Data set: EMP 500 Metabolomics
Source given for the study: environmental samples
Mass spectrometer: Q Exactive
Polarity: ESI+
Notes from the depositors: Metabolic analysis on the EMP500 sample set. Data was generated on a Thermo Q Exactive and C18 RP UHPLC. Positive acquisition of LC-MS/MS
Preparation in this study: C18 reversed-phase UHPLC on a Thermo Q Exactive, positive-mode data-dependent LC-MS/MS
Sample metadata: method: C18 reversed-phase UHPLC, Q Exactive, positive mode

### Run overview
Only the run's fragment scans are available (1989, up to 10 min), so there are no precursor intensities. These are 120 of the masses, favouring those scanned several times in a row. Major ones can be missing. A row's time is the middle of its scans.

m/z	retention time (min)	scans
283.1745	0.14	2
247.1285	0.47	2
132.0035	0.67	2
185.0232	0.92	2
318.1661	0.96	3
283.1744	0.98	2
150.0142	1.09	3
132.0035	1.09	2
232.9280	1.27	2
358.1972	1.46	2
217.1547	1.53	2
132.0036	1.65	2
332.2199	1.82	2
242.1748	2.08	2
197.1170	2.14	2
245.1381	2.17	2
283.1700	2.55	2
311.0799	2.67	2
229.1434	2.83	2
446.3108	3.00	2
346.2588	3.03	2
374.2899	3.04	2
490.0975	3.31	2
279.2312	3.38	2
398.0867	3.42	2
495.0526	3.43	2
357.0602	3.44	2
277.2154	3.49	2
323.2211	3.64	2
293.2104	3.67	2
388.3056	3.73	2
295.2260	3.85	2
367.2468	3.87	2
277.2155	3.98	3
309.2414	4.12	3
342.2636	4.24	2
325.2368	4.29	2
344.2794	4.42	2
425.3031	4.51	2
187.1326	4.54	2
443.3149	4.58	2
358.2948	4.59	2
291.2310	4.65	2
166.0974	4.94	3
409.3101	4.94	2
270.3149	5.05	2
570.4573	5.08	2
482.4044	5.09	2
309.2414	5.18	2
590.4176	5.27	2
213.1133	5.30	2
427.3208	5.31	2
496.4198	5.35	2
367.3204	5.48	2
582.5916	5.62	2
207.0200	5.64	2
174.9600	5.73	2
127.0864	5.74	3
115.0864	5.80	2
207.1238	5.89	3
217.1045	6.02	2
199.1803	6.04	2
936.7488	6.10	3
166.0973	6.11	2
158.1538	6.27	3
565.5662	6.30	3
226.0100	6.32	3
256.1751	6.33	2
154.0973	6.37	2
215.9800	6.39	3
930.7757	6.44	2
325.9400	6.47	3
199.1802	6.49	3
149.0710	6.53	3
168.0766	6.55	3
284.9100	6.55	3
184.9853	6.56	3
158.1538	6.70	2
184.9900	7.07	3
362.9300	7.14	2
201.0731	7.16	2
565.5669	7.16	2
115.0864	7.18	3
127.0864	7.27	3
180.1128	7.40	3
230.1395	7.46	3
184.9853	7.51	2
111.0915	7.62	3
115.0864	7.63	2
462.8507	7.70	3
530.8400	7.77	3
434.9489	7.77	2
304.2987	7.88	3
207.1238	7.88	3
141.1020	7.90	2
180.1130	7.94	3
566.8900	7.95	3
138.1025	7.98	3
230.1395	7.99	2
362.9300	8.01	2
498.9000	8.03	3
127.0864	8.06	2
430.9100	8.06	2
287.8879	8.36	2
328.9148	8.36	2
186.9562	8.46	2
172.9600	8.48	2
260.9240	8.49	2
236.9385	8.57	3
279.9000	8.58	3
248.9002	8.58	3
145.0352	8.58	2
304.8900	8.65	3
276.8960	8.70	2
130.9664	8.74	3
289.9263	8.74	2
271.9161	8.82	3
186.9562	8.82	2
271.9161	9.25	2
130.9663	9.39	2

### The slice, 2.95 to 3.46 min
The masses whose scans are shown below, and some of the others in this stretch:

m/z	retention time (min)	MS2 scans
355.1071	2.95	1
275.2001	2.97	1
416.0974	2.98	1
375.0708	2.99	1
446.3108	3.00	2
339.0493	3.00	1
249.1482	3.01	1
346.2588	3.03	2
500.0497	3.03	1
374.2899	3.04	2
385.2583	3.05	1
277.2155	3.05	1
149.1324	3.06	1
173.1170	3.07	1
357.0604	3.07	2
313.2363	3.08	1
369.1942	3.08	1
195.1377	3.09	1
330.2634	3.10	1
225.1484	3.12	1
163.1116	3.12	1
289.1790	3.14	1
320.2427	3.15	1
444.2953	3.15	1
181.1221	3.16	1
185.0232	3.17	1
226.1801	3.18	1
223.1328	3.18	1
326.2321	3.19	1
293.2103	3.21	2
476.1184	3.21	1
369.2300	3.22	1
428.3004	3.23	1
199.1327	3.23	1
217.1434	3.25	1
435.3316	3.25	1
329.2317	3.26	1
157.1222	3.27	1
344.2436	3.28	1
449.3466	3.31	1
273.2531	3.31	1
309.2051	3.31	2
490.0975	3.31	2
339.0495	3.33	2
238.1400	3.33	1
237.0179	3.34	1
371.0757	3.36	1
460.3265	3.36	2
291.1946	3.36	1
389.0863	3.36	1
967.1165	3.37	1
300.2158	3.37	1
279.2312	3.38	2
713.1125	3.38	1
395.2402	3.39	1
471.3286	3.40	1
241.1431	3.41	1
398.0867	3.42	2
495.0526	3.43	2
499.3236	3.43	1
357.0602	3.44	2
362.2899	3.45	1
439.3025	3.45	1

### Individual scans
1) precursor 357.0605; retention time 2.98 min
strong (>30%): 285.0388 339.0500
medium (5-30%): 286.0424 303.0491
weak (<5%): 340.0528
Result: Composition C18H13O8+; not identified further.
Annotated peaks: m/z 339.0500 C18H11O7+ (loss of H2O); m/z 303.0491 C15H11O7+ (loss of C3H2O); m/z 285.0388 C15H9O6+ (loss of C3H4O2)

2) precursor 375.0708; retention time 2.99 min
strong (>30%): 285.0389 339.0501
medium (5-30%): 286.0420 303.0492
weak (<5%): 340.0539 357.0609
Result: [M+H]+ of C18H14O9; best candidate, uncertain: Protocetraric acid, Cc1cc(O)c(C=O)c2c1C(=O)Oc1c(CO)c(O)c(C(=O)O)c(C)c1O2.
Annotated peaks: m/z 357.0609 C18H13O8+ (loss of H2O); m/z 339.0501 C18H11O7+ (loss of 2 H2O); m/z 303.0492 C15H11O7+ (loss of C3H4O2); m/z 285.0389 C15H9O6+ (loss of C3H6O3)
Ranked candidates for C18H14O9 [M+H]+: Protocetraric acid, Cc1cc(O)c(C=O)c2c1C(=O)Oc1c(CO)c(O)c(C(=O)O)c(C)c1O2 (59%); something else (41%)

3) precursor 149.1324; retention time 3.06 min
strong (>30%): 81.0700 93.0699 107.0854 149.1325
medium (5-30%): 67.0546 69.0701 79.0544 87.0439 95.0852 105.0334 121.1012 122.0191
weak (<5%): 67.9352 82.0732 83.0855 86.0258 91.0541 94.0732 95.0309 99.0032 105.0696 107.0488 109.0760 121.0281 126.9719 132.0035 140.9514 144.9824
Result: Composition C11H17+; not identified further.
Annotated peaks: m/z 149.1325 C11H17+ precursor; m/z 121.1012 C9H13+ (loss of C2H4); m/z 107.0854 C8H11+ (loss of C3H6); m/z 95.0852 C7H11+ (loss of C4H6); m/z 93.0699 C7H9+ (loss of C4H8); m/z 83.0855 C6H11+ (loss of C5H6); m/z 81.0700 C6H9+ (loss of C5H8); m/z 79.0544 C6H7+ (loss of C5H10); m/z 69.0701 C5H9+ (loss of C6H8); m/z 67.0546 C5H7+ (loss of C6H10)

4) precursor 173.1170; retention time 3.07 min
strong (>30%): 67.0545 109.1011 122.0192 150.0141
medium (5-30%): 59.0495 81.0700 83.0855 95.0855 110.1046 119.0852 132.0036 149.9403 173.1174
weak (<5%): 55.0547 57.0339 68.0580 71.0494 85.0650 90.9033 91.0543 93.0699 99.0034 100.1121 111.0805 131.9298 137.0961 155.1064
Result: Composition C9H17O3+; not identified further.
Annotated peaks: m/z 173.1174 C9H17O3+ precursor; m/z 155.1064 C9H15O2+ (loss of H2O); m/z 119.0852 C9H11+ (loss of 3 H2O); m/z 109.1011 C8H13+ (loss of CH2O2 + H2O); m/z 95.0855 C7H11+ (loss of C2H6O3); m/z 83.0855 C6H11+ (loss of C3H6O3); m/z 81.0700 C6H9+ (loss of C3H8O3); m/z 67.0545 C5H7+ (loss of C4H10O3); m/z 59.0495 C3H7O+ (loss of C6H10O2); m/z 55.0547 C4H7+ (loss of C5H10O3)

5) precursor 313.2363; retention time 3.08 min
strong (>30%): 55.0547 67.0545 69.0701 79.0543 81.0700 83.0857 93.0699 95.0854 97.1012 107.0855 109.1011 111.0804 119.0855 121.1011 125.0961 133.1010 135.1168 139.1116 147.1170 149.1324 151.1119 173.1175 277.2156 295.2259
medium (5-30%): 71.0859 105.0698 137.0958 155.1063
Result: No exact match. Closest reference: FA 18:2;O3 ([M+H-H2O]+ 311.2217), shifted by +2.0157 (+H2). (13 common, 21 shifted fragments) That gives C18H33O4+. Reads as two more hydrogens (a reduced form). Treat the relationship as a lead only.
Annotated peaks: m/z 295.2259 C18H31O3+ (loss of H2O); m/z 277.2156 C18H29O2+ (loss of 2 H2O); m/z 151.1119 C10H15O+ (loss of C8H18O3); m/z 149.1324 C11H17+ (loss of C7H16O4); m/z 147.1170 C11H15+; m/z 139.1116 C9H15O+ (loss of C9H18O3); m/z 137.0958 C9H13O+ (loss of C9H20O3); m/z 135.1168 C10H15+ (loss of C8H18O4); m/z 133.1010 C10H13+; m/z 125.0961 C8H13O+ (loss of C10H20O3); m/z 121.1011 C9H13+ (loss of C9H20O4); m/z 119.0855 C9H11+; m/z 111.0804 C7H11O+; m/z 109.1011 C8H13+; m/z 107.0855 C8H11+; m/z 105.0698 C8H9+; m/z 97.1012 C7H13+; m/z 95.0854 C7H11+; m/z 93.0699 C7H9+; m/z 83.0857 C6H11+; m/z 81.0700 C6H9+; m/z 79.0543 C6H7+; m/z 71.0859 C5H11+; m/z 69.0701 C5H9+; m/z 67.0545 C5H7+; m/z 55.0547 C4H7+

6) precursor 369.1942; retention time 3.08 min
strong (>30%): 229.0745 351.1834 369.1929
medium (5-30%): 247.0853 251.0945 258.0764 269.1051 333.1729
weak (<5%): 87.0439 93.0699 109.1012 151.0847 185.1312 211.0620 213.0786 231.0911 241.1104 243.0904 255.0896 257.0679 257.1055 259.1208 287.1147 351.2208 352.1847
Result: Precursor loses H2O to 351.1834, 2 H2O to 333.1729. Formula candidates: C16H33O7S+ 0.19.

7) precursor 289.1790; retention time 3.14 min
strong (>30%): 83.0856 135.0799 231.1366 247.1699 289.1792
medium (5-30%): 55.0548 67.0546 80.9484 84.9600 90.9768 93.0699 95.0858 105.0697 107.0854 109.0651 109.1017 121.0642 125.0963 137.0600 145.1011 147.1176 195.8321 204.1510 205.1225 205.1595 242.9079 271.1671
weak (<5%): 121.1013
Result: Composition C18H25O3+; not identified further.
Annotated peaks: m/z 289.1792 C18H25O3+ precursor; m/z 247.1699 C16H23O2+ (loss of C2H2O); m/z 231.1366 C15H19O2+ (loss of C3H6O); m/z 205.1595 C14H21O+ (loss of C4H4O2); m/z 205.1225 C13H17O2+ (loss of C5H8O); m/z 204.1510 C14H20O+•; m/z 147.1176 C11H15+ (loss of C7H10O3); m/z 145.1011 C11H13+ (loss of C7H12O3); m/z 137.0600 C8H9O2+ (loss of C10H16O); m/z 135.0799 C9H11O+ (loss of C9H14O2); m/z 125.0963 C8H13O+ (loss of C10H12O2); m/z 121.1013 C9H13+ (loss of C9H12O3); m/z 121.0642 C8H9O+ (loss of C10H16O2); m/z 109.1017 C8H13+ (loss of C10H12O3); m/z 109.0651 C7H9O+ (loss of C11H16O2); m/z 107.0854 C8H11+ (loss of C10H14O3); m/z 105.0697 C8H9+ (loss of C10H16O3); m/z 95.0858 C7H11+ (loss of C11H14O3); m/z 93.0699 C7H9+ (loss of C11H16O3); m/z 83.0856 C6H11+; m/z 67.0546 C5H7+; m/z 55.0548 C4H7+

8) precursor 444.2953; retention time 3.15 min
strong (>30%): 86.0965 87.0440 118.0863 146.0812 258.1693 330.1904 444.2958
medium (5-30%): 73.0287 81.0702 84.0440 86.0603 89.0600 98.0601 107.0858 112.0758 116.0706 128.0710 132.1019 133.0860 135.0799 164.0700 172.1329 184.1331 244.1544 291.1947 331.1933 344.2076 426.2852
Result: Composition C23H42NO7+; not identified further.
Annotated peaks: m/z 444.2958 C23H42NO7+ precursor; m/z 426.2852 C23H40NO6+ (loss of H2O); m/z 344.2076 C17H30NO6+ (loss of C6H12O); m/z 330.1904 C16H28NO6+ (loss of C7H14O); m/z 258.1693 C13H24NO4+ (loss of C10H18O3); m/z 244.1544 C12H22NO4+; m/z 184.1331 C10H18NO2+; m/z 172.1329 C9H18NO2+; m/z 164.0700 C9H10NO2+; m/z 146.0812 C6H12NO3+; m/z 135.0799 C9H11O+; m/z 133.0860 C6H13O3+; m/z 132.1019 C6H14NO2+; m/z 128.0710 C6H10NO2+; m/z 118.0863 C5H12NO2+; m/z 116.0706 C5H10NO2+; m/z 112.0758 C6H10NO+; m/z 107.0858 C8H11+; m/z 98.0601 C5H8NO+; m/z 89.0600 C4H9O2+; m/z 87.0440 C4H7O2+; m/z 86.0965 C5H12N+; m/z 86.0603 C4H8NO+; m/z 84.0440 C4H6NO+; m/z 81.0702 C6H9+; m/z 73.0287 C3H5O2+

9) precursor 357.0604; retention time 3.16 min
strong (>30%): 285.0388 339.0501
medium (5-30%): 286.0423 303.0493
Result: Appears at about the same time as scan 2, and the two masses fit one molecule, C18H14O9, as [M+H]+ there and [M+H-H2O]+ here. So this ion is probably C18H13O8+.
Annotated peaks: m/z 339.0501 C18H11O7+ (loss of H2O); m/z 303.0493 C15H11O7+ (loss of C3H2O); m/z 285.0388 C15H9O6+ (loss of C3H4O2)

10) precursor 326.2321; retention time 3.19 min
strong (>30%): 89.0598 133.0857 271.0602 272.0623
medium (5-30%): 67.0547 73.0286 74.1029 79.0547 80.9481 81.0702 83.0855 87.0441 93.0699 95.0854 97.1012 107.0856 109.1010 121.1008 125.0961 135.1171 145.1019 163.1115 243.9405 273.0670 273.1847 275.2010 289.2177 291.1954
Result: C18H32NO4+; most likely C18H28O4 as [M+NH4]+. No structure assigned.
Annotated peaks: m/z 291.1954 C18H27O3+ (loss of H2O + NH3); m/z 273.1847 C18H25O2+ (loss of 2 H2O + NH3); m/z 163.1115 C11H15O+ (loss of C7H17NO3); m/z 145.1019 C11H13+; m/z 135.1171 C10H15+ (loss of C8H17NO4); m/z 125.0961 C8H13O+; m/z 121.1008 C9H13+; m/z 109.1010 C8H13+; m/z 107.0856 C8H11+; m/z 97.1012 C7H13+; m/z 95.0854 C7H11+; m/z 93.0699 C7H9+; m/z 87.0441 C4H7O2+; m/z 83.0855 C6H11+; m/z 81.0702 C6H9+; m/z 79.0547 C6H7+; m/z 73.0286 C3H5O2+; m/z 67.0547 C5H7+

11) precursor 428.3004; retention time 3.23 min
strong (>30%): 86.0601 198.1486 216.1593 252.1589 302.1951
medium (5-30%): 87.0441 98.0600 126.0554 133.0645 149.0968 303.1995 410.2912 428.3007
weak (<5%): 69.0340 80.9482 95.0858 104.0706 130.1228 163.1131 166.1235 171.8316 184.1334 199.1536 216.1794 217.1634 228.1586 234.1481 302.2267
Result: Best ion formula, uncertain: C23H42NO6+.
Annotated peaks: m/z 428.3007 C23H42NO6+ precursor; m/z 410.2912 C23H40NO5+ (loss of H2O); m/z 302.1951 C15H28NO5+ (loss of C8H14O); m/z 252.1589 C14H22NO3+ (loss of C9H20O3); m/z 216.1593 C11H22NO3+; m/z 198.1486 C11H20NO2+; m/z 184.1334 C10H18NO2+; m/z 149.0968 C10H13O+; m/z 133.0645 C9H9O+; m/z 130.1228 C7H16NO+; m/z 126.0554 C6H8NO2+; m/z 104.0706 C4H10NO2+; m/z 98.0600 C5H8NO+; m/z 95.0858 C7H11+; m/z 87.0441 C4H7O2+; m/z 86.0601 C4H8NO+

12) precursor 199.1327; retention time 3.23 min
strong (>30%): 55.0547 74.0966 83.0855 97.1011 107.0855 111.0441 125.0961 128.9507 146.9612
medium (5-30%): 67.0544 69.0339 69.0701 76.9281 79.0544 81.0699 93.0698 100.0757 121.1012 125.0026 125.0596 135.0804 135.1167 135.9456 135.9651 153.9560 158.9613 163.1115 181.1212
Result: Composition C11H19O3+; not identified further.
Annotated peaks: m/z 181.1212 C11H17O2+ (loss of H2O); m/z 163.1115 C11H15O+ (loss of 2 H2O); m/z 135.1167 C10H15+ (loss of CH2O2 + H2O); m/z 135.0804 C9H11O+; m/z 125.0961 C8H13O+ (loss of C3H6O2); m/z 125.0596 C7H9O2+ (loss of C4H10O); m/z 121.1012 C9H13+ (loss of C2H6O3); m/z 111.0441 C6H7O2+ (loss of C5H12O); m/z 107.0855 C8H11+ (loss of C3H8O3); m/z 97.1011 C7H13+ (loss of C4H6O3); m/z 93.0698 C7H9+ (loss of C4H10O3); m/z 83.0855 C6H11+ (loss of C5H8O3); m/z 81.0699 C6H9+ (loss of C5H10O3); m/z 79.0544 C6H7+ (loss of C5H12O3); m/z 69.0701 C5H9+ (loss of C6H10O3); m/z 69.0339 C4H5O+ (loss of C7H14O2); m/z 67.0544 C5H7+ (loss of C6H12O3); m/z 55.0547 C4H7+ (loss of C7H12O3)
Ranked candidates for C11H20O4 [M+H-H2O]+: azelaic acid monoethyl ester, CCOC(=O)CCCCCCCC(=O)O (27%); something else (73%)

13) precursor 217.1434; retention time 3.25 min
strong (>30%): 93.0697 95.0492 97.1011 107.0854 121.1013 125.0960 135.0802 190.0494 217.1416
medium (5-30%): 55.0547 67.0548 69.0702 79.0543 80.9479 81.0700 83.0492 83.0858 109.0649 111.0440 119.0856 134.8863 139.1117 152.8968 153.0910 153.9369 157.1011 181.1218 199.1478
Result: C11H21O4+; most likely C11H20O4 as [M+H]+. No structure assigned.
Annotated peaks: m/z 217.1416 C11H21O4+ precursor; m/z 181.1218 C11H17O2+ (loss of 2 H2O); m/z 153.0910 C9H13O2+; m/z 139.1117 C9H15O+ (loss of C2H6O3); m/z 135.0802 C9H11O+; m/z 125.0960 C8H13O+ (loss of C3H8O3); m/z 121.1013 C9H13+; m/z 119.0856 C9H11+; m/z 111.0440 C6H7O2+; m/z 109.0649 C7H9O+; m/z 107.0854 C8H11+; m/z 97.1011 C7H13+ (loss of C4H8O4); m/z 95.0492 C6H7O+; m/z 93.0697 C7H9+; m/z 83.0858 C6H11+ (loss of C5H10O4); m/z 83.0492 C5H7O+ (loss of C6H14O3); m/z 81.0700 C6H9+ (loss of C5H12O4); m/z 79.0543 C6H7+; m/z 69.0702 C5H9+ (loss of C6H12O4); m/z 67.0548 C5H7+ (loss of C6H14O4); m/z 55.0547 C4H7+ (loss of C7H14O4)
Ranked candidates for C11H20O4 [M+H]+: azelaic acid monoethyl ester, CCOC(=O)CCCCCCCC(=O)O (8%); Dimethyl azelate, COC(=O)CCCCCCCC(=O)OC (5%); Undecanedioic acid, O=C(O)CCCCCCCCCC(=O)O (3%); something else (84%)

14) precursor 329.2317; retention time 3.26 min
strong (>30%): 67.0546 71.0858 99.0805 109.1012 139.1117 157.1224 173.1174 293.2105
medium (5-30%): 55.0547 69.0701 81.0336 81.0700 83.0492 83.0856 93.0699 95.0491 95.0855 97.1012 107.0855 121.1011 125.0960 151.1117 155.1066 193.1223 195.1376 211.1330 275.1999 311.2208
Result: C18H33O5+; most likely C18H32O5 as [M+H]+. No structure assigned.
Annotated peaks: m/z 311.2208 C18H31O4+ (loss of H2O); m/z 293.2105 C18H29O3+ (loss of 2 H2O); m/z 275.1999 C18H27O2+ (loss of 3 H2O); m/z 211.1330 C12H19O3+ (loss of C6H14O2); m/z 195.1376 C12H19O2+ (loss of C6H14O3); m/z 173.1174 C9H17O3+ (loss of C9H16O2); m/z 157.1224 C9H17O2+ (loss of C9H16O3); m/z 155.1066 C9H15O2+ (loss of C9H18O3); m/z 151.1117 C10H15O+ (loss of C8H18O4); m/z 139.1117 C9H15O+ (loss of C9H18O4); m/z 125.0960 C8H13O+; m/z 121.1011 C9H13+; m/z 109.1012 C8H13+; m/z 107.0855 C8H11+; m/z 99.0805 C6H11O+; m/z 97.1012 C7H13+; m/z 95.0855 C7H11+; m/z 95.0491 C6H7O+; m/z 93.0699 C7H9+; m/z 83.0856 C6H11+; m/z 83.0492 C5H7O+; m/z 81.0700 C6H9+; m/z 81.0336 C5H5O+; m/z 71.0858 C5H11+; m/z 69.0701 C5H9+; m/z 67.0546 C5H7+; m/z 55.0547 C4H7+

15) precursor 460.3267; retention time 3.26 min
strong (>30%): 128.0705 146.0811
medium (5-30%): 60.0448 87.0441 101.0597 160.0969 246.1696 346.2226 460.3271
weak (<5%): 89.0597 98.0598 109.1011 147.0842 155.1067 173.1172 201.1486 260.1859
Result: Best ion formula, uncertain: C24H46NO7+. This scan alone may not settle the call.
Annotated peaks: m/z 460.3271 C24H46NO7+ precursor; m/z 346.2226 C17H32NO6+ (loss of C7H14O); m/z 246.1696 C12H24NO4+; m/z 173.1172 C9H17O3+; m/z 160.0969 C7H14NO3+; m/z 146.0811 C6H12NO3+; m/z 128.0705 C6H10NO2+; m/z 101.0597 C5H9O2+; m/z 87.0441 C4H7O2+; m/z 60.0448 C2H6NO+

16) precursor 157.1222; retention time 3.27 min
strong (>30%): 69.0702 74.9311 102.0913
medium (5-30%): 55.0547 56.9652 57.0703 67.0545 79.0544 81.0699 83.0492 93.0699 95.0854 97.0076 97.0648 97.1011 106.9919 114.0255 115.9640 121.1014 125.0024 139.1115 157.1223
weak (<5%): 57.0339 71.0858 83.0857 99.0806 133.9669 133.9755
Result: C9H17O2+; most likely C9H16O2 as [M+H]+. No structure assigned.
Annotated peaks: m/z 157.1223 C9H17O2+ precursor; m/z 139.1115 C9H15O+ (loss of H2O); m/z 121.1014 C9H13+ (loss of 2 H2O); m/z 97.1011 C7H13+ (loss of C2H4O2); m/z 97.0648 C6H9O+ (loss of C3H8O); m/z 95.0854 C7H11+ (loss of C2H6O2); m/z 93.0699 C7H9+; m/z 83.0492 C5H7O+ (loss of C4H10O); m/z 81.0699 C6H9+ (loss of C3H8O2); m/z 79.0544 C6H7+; m/z 71.0858 C5H11+ (loss of C4H6O2); m/z 69.0702 C5H9+ (loss of C4H8O2); m/z 67.0545 C5H7+ (loss of C4H10O2); m/z 57.0703 C4H9+ (loss of C5H8O2); m/z 57.0339 C3H5O+ (loss of C6H12O); m/z 55.0547 C4H7+ (loss of C5H10O2)

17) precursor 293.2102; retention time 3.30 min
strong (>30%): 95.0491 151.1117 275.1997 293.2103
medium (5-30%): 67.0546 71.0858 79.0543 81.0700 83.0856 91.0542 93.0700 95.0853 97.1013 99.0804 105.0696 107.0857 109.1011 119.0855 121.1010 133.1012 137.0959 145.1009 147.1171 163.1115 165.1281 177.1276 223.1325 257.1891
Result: Appears at about the same time as scan 14, and the two masses fit one molecule, C18H32O5, as [M+H]+ there and [M+H-2H2O]+ here. So this ion is probably C18H29O3+.
Annotated peaks: m/z 293.2103 C18H29O3+ precursor; m/z 275.1997 C18H27O2+ (loss of H2O); m/z 257.1891 C18H25O+ (loss of 2 H2O); m/z 223.1325 C13H19O3+ (loss of C5H10); m/z 177.1276 C12H17O+ (loss of C6H12O2); m/z 165.1281 C11H17O+ (loss of C7H12O2); m/z 163.1115 C11H15O+ (loss of C7H14O2); m/z 151.1117 C10H15O+ (loss of C8H14O2); m/z 147.1171 C11H15+ (loss of C7H14O3); m/z 145.1009 C11H13+ (loss of C7H16O3); m/z 137.0959 C9H13O+ (loss of C9H16O2); m/z 133.1012 C10H13+ (loss of C8H16O3); m/z 121.1010 C9H13+ (loss of C9H16O3); m/z 119.0855 C9H11+ (loss of C9H18O3); m/z 109.1011 C8H13+ (loss of C10H16O3); m/z 107.0857 C8H11+ (loss of C10H18O3); m/z 105.0696 C8H9+ (loss of C10H20O3); m/z 99.0804 C6H11O+ (loss of C12H18O2); m/z 97.1013 C7H13+ (loss of C11H16O3); m/z 95.0853 C7H11+ (loss of C11H18O3); m/z 95.0491 C6H7O+ (loss of C12H22O2); m/z 93.0700 C7H9+; m/z 91.0542 C7H7+; m/z 83.0856 C6H11+; m/z 81.0700 C6H9+; m/z 79.0543 C6H7+; m/z 71.0858 C5H11+; m/z 67.0546 C5H7+

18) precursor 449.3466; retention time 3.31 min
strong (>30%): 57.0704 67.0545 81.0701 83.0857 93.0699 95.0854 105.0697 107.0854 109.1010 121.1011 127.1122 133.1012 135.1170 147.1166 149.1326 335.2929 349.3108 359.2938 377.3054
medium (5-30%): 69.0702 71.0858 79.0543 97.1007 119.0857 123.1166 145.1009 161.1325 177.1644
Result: Composition C24H49O7+; not identified further. This ion alone may not settle the call.
Annotated peaks: m/z 377.3054 C24H41O3+; m/z 359.2938 C24H39O2+; m/z 349.3108 C23H41O2+; m/z 335.2929 C22H39O2+; m/z 177.1644 C13H21+; m/z 161.1325 C12H17+; m/z 149.1326 C11H17+; m/z 147.1166 C11H15+; m/z 145.1009 C11H13+; m/z 135.1170 C10H15+; m/z 133.1012 C10H13+; m/z 127.1122 C8H15O+; m/z 123.1166 C9H15+; m/z 121.1011 C9H13+; m/z 119.0857 C9H11+; m/z 109.1010 C8H13+; m/z 107.0854 C8H11+; m/z 105.0697 C8H9+; m/z 97.1007 C7H13+; m/z 95.0854 C7H11+; m/z 93.0699 C7H9+; m/z 83.0857 C6H11+; m/z 81.0701 C6H9+; m/z 79.0543 C6H7+; m/z 71.0858 C5H11+; m/z 69.0702 C5H9+; m/z 67.0545 C5H7+; m/z 57.0704 C4H9+

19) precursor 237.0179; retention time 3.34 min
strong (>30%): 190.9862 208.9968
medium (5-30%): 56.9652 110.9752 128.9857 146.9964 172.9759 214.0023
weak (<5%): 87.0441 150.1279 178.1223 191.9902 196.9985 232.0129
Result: Likely inorganic or metal-containing ion.

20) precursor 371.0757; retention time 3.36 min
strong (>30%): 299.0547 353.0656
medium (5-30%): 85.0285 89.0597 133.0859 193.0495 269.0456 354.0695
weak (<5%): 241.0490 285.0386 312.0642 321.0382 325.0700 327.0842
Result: Composition C19H15O8+; not identified further.
Annotated peaks: m/z 353.0656 C19H13O7+ (loss of H2O); m/z 325.0700 C18H13O6+ (loss of CH2O2); m/z 299.0547 C16H11O6+ (loss of C3H4O2); m/z 269.0456 C15H9O5+ (loss of C4H6O3); m/z 241.0490 C14H9O4+ (loss of C5H6O4); m/z 193.0495 C10H9O4+ (loss of C9H6O4); m/z 85.0285 C4H5O2+

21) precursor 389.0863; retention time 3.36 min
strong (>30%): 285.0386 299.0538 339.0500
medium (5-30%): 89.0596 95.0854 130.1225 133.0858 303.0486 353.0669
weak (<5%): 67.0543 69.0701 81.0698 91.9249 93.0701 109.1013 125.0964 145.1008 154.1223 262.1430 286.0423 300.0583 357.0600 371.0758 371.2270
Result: Likely 9'-methylprotocetraric acid, COCc1c(O)c(C(=O)O)c(C)c2c1OC(=O)c1c(C)cc(O)c(C=O)c1O2 or a close isomer (C19H16O9, [M+H]+).
Annotated peaks: m/z 371.0758 C19H15O8+ (loss of H2O); m/z 353.0669 C19H13O7+ (loss of 2 H2O); m/z 339.0500 C18H11O7+; m/z 303.0486 C15H11O7+ (loss of C4H6O2); m/z 299.0538 C16H11O6+ (loss of C3H6O3); m/z 285.0386 C15H9O6+ (loss of C4H8O3); m/z 95.0854 C7H11+; m/z 89.0596 C4H9O2+
Ranked candidates for C19H16O9 [M+H]+: 9'-methylprotocetraric acid, COCc1c(O)c(C(=O)O)c(C)c2c1OC(=O)c1c(C)cc(O)c(C=O)c1O2 (43%); something else (57%)

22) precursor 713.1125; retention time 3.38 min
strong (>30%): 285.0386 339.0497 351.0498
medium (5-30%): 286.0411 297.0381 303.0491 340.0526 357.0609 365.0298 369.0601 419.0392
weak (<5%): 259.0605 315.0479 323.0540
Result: Composition C36H25O16+; not identified further.
Annotated peaks: m/z 369.0601 C19H13O8+; m/z 357.0609 C18H13O8+; m/z 351.0498 C19H11O7+; m/z 339.0497 C18H11O7+; m/z 303.0491 C15H11O7+; m/z 297.0381 C16H9O6+; m/z 285.0386 C15H9O6+

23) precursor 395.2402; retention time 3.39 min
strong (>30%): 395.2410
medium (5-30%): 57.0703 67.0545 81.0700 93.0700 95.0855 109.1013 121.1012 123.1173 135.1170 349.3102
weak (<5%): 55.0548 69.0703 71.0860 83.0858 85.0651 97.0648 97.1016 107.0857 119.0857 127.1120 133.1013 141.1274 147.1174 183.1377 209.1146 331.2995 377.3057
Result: C20H36NaO6+; most likely C20H36O6 as [M+Na]+. No structure assigned.
Annotated peaks: m/z 395.2410 C20H36NaO6+ precursor; m/z 209.1146 C10H18NaO3+ (loss of C10H18O3); m/z 183.1377 C11H19O2+; m/z 147.1174 C11H15+; m/z 141.1274 C9H17O+; m/z 135.1170 C10H15+; m/z 133.1013 C10H13+; m/z 127.1120 C8H15O+; m/z 123.1173 C9H15+; m/z 121.1012 C9H13+; m/z 119.0857 C9H11+; m/z 109.1013 C8H13+; m/z 107.0857 C8H11+; m/z 97.1016 C7H13+; m/z 97.0648 C6H9O+; m/z 95.0855 C7H11+; m/z 93.0700 C7H9+; m/z 85.0651 C5H9O+; m/z 83.0858 C6H11+; m/z 81.0700 C6H9+; m/z 71.0860 C5H11+; m/z 69.0703 C5H9+; m/z 67.0545 C5H7+; m/z 57.0703 C4H9+; m/z 55.0548 C4H7+

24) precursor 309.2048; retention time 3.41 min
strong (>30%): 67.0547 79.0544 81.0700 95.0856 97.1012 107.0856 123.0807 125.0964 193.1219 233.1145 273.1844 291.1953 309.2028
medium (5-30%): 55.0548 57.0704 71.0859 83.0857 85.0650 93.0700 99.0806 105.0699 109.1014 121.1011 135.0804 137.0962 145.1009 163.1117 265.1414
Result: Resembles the [M+H-2H2O]+ spectrum of FA 18:2;O3 (m/z 293.2111); the precursor differs by +O. 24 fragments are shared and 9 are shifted. Ion formula C18H29O4+. Treat the relationship as a lead only.
Annotated peaks: m/z 309.2028 C18H29O4+ precursor; m/z 291.1953 C18H27O3+ (loss of H2O); m/z 273.1844 C18H25O2+ (loss of 2 H2O); m/z 163.1117 C11H15O+ (loss of C7H14O3); m/z 145.1009 C11H13+ (loss of C7H16O4); m/z 137.0962 C9H13O+ (loss of C9H16O3); m/z 135.0804 C9H11O+ (loss of C9H18O3); m/z 125.0964 C8H13O+ (loss of C10H16O3); m/z 123.0807 C8H11O+ (loss of C10H18O3); m/z 121.1011 C9H13+ (loss of C9H16O4); m/z 109.1014 C8H13+; m/z 107.0856 C8H11+; m/z 105.0699 C8H9+; m/z 99.0806 C6H11O+; m/z 97.1012 C7H13+; m/z 95.0856 C7H11+; m/z 93.0700 C7H9+; m/z 85.0650 C5H9O+; m/z 83.0857 C6H11+; m/z 81.0700 C6H9+; m/z 79.0544 C6H7+; m/z 67.0547 C5H7+; m/z 55.0548 C4H7+

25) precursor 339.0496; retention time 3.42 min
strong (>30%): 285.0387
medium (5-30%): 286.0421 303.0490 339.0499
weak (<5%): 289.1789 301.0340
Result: Best ion formula, uncertain: C18H11O7+.
Annotated peaks: m/z 339.0499 C18H11O7+ precursor; m/z 285.0387 C15H9O6+ (loss of C3H2O)

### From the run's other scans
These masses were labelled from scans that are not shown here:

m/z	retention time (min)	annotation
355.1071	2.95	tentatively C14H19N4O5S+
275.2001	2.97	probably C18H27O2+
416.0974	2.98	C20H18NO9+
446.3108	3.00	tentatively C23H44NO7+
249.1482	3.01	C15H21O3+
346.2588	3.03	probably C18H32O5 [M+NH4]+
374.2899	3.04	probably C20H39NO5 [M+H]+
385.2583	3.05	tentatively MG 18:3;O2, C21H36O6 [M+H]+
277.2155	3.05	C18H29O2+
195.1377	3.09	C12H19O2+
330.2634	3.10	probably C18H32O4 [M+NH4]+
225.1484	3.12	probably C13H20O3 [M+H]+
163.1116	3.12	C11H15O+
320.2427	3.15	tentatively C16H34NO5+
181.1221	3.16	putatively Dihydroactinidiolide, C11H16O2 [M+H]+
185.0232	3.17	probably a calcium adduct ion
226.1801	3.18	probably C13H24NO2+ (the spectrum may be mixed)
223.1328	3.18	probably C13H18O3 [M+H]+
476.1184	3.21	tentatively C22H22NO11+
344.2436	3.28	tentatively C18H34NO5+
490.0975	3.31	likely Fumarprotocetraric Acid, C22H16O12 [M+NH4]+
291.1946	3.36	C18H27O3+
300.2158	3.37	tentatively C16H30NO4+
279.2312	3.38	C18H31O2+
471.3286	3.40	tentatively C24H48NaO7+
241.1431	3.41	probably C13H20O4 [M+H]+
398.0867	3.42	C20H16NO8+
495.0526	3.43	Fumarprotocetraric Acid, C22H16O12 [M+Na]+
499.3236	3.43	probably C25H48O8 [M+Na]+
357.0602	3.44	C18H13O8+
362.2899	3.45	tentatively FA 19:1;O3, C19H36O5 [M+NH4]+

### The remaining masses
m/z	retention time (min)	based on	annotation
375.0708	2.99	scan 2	tentatively Protocetraric acid, C18H14O9 [M+H]+
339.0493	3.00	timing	probably [M+H-2H2O]+ of the molecule that gives 375.0708 (tentatively Protocetraric acid)
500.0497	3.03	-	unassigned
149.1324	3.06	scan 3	C11H17+
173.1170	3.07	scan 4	C9H17O3+
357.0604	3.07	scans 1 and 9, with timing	probably [M+H-H2O]+ of the molecule that gives 375.0708 (tentatively Protocetraric acid)
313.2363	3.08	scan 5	C18H33O4+
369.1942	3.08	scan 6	unassigned
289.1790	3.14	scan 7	C18H25O3+
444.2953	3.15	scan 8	C23H42NO7+
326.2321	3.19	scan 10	probably C18H28O4 [M+NH4]+
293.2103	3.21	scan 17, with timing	probably [M+H-2H2O]+ of the molecule that gives 329.2317 (C18H32O5)
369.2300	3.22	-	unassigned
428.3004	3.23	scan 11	tentatively C23H42NO6+
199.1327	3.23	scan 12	C11H19O3+
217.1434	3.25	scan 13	probably C11H20O4 [M+H]+
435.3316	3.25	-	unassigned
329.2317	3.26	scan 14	probably C18H32O5 [M+H]+
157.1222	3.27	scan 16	probably C9H16O2 [M+H]+
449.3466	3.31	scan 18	probably C24H49O7+
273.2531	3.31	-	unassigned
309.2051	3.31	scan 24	C18H29O4+
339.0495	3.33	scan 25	tentatively C18H11O7+
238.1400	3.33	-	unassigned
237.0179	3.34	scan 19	probably an inorganic or metal-containing ion
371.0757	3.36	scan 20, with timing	probably [M+H-H2O]+ of the molecule that gives 389.0863 (likely 9'-methylprotocetraric acid or an isomer)
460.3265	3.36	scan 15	tentatively C24H46NO7+
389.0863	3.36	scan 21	likely 9'-methylprotocetraric acid or an isomer, C19H16O9 [M+H]+
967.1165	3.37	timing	probably [2M+Na]+ of the molecule that gives 495.0526 (Fumarprotocetraric Acid)
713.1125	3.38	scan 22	C36H25O16+
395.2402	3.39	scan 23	probably C20H36O6 [M+Na]+
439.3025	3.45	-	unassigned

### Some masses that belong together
- At 2.99 min, 3 masses probably come from one molecule, tentatively Protocetraric acid (C18H14O9): 375.0708 [M+H]+, 357.0604 [M+H-H2O]+ and 339.0493 [M+H-2H2O]+.
- At 3.26 min, 2 masses probably come from one molecule, C18H32O5: 329.2317 [M+H]+ and 293.2103 [M+H-2H2O]+.
- At 3.36 min, 2 masses probably come from one molecule, likely 9'-methylprotocetraric acid or an isomer (C19H16O9): 389.0863 [M+H]+ and 371.0757 [M+H-H2O]+.
- At 3.43 min, 2 masses probably come from one molecule, Fumarprotocetraric Acid (C22H16O12): 495.0526 [M+Na]+ and 967.1165 [2M+Na]+.